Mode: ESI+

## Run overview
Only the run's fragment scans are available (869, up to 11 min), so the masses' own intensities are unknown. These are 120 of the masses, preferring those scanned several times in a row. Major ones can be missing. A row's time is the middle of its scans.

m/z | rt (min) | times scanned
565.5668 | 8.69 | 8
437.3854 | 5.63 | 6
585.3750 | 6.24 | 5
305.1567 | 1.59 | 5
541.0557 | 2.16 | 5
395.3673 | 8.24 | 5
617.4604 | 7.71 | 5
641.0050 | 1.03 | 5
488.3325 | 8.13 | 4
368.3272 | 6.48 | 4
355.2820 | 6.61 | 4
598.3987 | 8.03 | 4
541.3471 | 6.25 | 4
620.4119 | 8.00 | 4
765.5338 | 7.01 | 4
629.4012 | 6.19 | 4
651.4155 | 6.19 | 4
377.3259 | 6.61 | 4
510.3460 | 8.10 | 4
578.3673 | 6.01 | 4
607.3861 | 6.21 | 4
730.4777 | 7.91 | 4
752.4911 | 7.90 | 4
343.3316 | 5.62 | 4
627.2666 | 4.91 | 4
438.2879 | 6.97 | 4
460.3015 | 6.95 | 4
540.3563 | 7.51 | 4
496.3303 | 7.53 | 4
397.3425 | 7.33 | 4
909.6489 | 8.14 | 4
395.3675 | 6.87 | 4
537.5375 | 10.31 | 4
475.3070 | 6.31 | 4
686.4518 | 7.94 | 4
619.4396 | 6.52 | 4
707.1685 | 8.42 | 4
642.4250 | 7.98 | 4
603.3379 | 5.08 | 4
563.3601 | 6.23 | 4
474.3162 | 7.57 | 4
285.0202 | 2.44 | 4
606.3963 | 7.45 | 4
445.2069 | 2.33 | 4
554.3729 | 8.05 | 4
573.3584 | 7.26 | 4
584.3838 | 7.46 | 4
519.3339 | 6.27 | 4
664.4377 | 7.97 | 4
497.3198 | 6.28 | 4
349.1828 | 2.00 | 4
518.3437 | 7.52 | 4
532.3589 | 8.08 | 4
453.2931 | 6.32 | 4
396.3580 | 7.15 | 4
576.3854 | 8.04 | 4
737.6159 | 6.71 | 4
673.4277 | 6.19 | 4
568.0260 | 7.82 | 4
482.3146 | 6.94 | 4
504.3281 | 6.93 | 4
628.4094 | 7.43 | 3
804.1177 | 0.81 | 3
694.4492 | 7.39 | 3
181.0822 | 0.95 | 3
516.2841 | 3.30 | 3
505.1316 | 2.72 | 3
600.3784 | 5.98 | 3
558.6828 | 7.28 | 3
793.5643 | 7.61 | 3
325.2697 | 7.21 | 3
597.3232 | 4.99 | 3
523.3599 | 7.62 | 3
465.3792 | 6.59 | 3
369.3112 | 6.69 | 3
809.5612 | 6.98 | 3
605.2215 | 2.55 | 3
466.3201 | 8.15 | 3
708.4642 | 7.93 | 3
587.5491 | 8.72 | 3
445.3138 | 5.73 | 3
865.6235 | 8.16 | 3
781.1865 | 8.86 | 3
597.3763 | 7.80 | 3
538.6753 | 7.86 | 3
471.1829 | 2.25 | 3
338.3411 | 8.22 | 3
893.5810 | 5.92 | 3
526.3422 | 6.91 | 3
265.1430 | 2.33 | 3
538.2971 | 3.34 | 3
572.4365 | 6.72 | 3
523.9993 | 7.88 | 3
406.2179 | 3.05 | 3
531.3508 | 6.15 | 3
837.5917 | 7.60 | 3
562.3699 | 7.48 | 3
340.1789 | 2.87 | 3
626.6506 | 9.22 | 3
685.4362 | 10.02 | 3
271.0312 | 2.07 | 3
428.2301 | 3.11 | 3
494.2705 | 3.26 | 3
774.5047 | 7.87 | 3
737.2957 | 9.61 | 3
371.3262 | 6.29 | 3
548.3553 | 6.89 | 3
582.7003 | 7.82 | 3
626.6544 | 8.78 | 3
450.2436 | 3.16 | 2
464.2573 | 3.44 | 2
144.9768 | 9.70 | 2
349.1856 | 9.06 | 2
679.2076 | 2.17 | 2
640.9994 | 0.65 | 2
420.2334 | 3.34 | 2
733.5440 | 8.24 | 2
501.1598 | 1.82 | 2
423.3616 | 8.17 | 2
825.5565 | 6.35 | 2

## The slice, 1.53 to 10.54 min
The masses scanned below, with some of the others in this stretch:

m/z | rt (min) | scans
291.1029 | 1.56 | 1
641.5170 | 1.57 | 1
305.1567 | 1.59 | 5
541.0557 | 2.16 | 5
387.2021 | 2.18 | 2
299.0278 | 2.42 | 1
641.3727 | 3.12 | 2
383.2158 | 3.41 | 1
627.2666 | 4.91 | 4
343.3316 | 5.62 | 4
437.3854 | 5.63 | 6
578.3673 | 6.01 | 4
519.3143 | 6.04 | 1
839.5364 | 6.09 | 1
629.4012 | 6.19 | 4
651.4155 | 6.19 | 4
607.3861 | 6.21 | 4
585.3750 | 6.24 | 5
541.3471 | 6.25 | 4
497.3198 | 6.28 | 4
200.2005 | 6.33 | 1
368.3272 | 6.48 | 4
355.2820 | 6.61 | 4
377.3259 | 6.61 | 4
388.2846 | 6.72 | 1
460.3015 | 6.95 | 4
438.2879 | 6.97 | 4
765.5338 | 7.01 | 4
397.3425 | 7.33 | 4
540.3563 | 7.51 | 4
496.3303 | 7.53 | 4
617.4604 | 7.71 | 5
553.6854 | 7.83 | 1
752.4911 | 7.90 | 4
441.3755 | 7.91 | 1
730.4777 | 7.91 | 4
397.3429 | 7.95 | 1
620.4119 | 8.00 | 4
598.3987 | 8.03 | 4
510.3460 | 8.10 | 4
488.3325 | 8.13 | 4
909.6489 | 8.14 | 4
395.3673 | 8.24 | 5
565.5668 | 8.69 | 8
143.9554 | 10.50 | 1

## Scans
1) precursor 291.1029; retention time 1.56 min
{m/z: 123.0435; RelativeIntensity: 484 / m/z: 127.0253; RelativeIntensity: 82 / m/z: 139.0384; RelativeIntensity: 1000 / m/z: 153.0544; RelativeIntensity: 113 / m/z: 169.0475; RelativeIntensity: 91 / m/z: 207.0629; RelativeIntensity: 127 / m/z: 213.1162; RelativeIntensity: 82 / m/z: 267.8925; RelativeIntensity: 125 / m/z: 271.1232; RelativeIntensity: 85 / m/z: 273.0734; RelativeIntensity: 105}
Fragments with one fitting formula: 153.0544 C8H9O3+.

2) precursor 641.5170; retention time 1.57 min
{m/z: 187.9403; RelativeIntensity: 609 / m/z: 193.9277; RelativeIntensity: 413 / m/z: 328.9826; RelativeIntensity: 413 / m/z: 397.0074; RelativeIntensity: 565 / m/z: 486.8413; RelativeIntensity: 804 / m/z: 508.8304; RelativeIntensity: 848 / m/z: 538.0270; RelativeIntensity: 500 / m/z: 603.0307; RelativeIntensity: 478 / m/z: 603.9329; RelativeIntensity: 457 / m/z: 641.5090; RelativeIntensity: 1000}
Likely inorganic or metal-containing ion. (p = 0.65)

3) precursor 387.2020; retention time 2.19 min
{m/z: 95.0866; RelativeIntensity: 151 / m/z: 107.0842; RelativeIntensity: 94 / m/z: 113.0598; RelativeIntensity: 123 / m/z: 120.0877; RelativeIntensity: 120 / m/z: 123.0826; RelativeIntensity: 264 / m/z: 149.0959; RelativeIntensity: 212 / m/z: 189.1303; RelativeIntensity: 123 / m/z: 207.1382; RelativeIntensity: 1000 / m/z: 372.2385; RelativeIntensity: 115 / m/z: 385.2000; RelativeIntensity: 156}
Likely formula C19H30O8 ([M+H]+, ion C19H31O8+). (p = 0.81).
Annotated peaks:
m/z 207.1382 C13H19O2+
m/z 149.0959 C10H13O+
m/z 113.0598 C6H9O2+

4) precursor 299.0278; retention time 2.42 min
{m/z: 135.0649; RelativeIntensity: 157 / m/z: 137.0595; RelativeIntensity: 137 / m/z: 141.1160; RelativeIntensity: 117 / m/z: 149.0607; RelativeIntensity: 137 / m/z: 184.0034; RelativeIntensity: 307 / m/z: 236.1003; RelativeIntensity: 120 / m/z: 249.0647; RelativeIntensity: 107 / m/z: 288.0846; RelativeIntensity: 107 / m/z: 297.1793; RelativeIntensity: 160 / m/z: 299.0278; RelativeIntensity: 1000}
Ion formula probably C10H11N4O3S2+. This scan alone may not settle the call.

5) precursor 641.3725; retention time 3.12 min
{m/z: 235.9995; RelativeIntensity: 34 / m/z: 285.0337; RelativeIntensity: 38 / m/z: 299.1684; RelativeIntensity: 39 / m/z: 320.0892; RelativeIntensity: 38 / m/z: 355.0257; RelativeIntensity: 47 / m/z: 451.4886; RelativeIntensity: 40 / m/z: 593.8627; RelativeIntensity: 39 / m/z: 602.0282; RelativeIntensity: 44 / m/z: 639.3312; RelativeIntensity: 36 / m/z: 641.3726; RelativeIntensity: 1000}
Ion formula probably C28H58NaO14+. Another ion of the same compound would help confirm this.

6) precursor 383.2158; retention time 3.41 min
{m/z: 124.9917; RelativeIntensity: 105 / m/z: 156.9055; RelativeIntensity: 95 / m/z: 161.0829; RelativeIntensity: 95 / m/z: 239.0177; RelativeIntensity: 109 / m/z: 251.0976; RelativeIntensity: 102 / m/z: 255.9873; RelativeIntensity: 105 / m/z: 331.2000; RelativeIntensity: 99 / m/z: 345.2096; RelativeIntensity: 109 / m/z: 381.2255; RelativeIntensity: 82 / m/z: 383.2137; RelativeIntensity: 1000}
Ion formula probably C17H32N2NaO6+. Another ion of the same compound would help confirm this.

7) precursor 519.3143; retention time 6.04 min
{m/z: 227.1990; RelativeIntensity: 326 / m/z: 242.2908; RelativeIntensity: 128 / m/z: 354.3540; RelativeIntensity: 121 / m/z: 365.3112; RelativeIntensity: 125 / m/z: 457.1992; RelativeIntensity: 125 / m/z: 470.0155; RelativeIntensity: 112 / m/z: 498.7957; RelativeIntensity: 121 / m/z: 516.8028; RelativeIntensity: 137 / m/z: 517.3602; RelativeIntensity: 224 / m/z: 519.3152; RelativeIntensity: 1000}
Unknown.

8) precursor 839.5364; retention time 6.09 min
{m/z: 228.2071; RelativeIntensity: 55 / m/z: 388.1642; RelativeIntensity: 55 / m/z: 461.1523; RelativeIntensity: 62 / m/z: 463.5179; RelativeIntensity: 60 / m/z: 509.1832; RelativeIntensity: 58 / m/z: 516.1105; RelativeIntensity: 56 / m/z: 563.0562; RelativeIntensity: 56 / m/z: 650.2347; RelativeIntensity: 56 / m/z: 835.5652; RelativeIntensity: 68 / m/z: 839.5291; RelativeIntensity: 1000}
Ion formula probably C40H80NaO16+. Another ion of the same compound would help confirm this.

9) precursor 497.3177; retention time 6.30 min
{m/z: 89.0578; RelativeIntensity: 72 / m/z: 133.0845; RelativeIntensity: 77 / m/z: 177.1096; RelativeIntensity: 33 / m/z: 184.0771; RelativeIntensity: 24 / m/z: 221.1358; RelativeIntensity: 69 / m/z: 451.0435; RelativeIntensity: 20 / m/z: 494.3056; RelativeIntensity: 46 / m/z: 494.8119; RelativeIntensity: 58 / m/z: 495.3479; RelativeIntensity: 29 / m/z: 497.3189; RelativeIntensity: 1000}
No confident match or formula.

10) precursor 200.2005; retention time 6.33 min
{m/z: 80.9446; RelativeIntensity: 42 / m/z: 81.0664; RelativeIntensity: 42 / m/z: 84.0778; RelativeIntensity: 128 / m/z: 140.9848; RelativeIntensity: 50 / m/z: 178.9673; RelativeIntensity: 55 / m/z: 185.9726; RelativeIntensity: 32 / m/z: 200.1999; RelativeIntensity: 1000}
Ion formula probably C12H26NO+.

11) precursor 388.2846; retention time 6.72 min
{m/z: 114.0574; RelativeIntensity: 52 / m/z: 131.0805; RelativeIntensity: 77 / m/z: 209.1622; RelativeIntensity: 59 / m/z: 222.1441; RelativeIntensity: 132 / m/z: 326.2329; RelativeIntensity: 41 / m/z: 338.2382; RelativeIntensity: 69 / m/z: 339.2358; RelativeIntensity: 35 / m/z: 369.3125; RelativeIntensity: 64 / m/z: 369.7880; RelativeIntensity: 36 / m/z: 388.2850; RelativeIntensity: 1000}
Fragments with one fitting formula: 131.0805 C5H11N2O2+.

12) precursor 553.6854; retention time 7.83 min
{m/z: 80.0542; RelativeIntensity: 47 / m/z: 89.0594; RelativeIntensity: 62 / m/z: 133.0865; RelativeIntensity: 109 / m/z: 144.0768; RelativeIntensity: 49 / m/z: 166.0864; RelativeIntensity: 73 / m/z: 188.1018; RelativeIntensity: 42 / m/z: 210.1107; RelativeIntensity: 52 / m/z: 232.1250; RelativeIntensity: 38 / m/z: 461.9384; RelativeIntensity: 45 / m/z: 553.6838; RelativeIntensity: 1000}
Fragments with one fitting formula: 166.0864 C9H12NO2+, 89.0594 C4H9O2+. Commonly read as 89.0594 (polyethylene glycol unit), though other structures fit.

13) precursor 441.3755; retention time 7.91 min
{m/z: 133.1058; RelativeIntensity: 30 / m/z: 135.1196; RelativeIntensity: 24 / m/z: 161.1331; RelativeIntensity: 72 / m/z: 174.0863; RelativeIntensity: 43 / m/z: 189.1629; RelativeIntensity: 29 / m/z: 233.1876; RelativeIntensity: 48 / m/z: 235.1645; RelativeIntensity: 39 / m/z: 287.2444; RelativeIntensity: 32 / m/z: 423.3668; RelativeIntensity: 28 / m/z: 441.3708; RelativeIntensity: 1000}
Fragments with one fitting formula: 174.0863 C6H12N3O3+.

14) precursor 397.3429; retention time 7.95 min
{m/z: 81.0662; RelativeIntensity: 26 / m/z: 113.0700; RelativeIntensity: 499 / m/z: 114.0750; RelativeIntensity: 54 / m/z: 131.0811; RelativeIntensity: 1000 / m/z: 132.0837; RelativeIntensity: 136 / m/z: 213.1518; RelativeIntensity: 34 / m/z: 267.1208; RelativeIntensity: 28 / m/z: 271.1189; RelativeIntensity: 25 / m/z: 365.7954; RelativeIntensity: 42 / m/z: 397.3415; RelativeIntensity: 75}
Ion formula probably C23H45N2O3+. (p = 0.70).
Annotated peaks:
m/z 397.3415 precursor
m/z 131.0811 C5H11N2O2+
m/z 113.0700 C5H9N2O+

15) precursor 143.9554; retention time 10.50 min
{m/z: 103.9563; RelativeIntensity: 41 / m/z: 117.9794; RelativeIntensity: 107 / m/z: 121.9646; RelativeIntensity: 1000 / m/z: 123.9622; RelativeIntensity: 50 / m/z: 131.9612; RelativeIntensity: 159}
Likely inorganic or metal-containing ion. (p = 0.80)

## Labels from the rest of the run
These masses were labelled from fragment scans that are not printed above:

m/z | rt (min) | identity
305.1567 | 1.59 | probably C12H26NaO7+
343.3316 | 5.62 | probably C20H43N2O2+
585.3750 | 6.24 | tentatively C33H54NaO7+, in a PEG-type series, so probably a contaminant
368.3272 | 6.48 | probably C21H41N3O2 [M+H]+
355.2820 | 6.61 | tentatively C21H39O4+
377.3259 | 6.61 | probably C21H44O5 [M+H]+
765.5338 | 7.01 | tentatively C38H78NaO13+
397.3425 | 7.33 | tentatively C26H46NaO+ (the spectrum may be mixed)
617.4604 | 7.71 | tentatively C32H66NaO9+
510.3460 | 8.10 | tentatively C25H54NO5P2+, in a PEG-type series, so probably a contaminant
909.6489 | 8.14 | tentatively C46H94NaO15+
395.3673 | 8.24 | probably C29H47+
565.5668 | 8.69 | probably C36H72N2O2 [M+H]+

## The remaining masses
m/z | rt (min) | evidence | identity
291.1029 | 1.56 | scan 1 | not assigned
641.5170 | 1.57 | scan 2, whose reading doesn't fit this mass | not assigned
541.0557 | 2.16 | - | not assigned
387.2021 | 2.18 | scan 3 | probably C19H30O8 [M+H]+
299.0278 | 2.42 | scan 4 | tentatively C10H11N4O3S2+
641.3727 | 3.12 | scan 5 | tentatively C28H58NaO14+
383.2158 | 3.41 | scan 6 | tentatively C17H32N2NaO6+
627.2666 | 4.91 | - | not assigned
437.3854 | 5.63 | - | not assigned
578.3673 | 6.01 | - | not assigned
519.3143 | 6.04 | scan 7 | not assigned
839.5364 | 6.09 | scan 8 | tentatively C40H80NaO16+, in a PEG-type series, so probably a contaminant
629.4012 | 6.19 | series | likely an ethoxylated polymer, in a series with steps of C2H4O
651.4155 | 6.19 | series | likely an ethoxylated polymer, in a series with steps of C2H4O
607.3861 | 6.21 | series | likely an ethoxylated polymer, in a series with steps of C2H4O
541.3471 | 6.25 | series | likely an ethoxylated polymer, in a series with steps of C2H4O
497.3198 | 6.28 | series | likely an ethoxylated polymer, in a series with steps of C2H4O
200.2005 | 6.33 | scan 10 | tentatively C12H26NO+
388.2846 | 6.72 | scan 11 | not assigned
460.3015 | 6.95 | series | likely an ethoxylated polymer, in a series with steps of C2H4O
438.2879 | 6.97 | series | likely an ethoxylated polymer, in a series with steps of C2H4O
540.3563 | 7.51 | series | likely an ethoxylated polymer, in a series with steps of C2H4O
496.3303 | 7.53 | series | likely an ethoxylated polymer, in a series with steps of C2H4O
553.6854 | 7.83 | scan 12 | not assigned
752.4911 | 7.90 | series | likely an ethoxylated polymer, in a series with steps of C2H4O
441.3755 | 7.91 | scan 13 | not assigned
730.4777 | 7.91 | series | likely an ethoxylated polymer, in a series with steps of C2H4O
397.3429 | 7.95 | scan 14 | tentatively C23H45N2O3+
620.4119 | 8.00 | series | likely an ethoxylated polymer, in a series with steps of C2H4O
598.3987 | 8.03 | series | likely an ethoxylated polymer, in a series with steps of C2H4O
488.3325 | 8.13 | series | likely an ethoxylated polymer, in a series with steps of C2H4O
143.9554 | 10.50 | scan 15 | probably an inorganic or metal-containing ion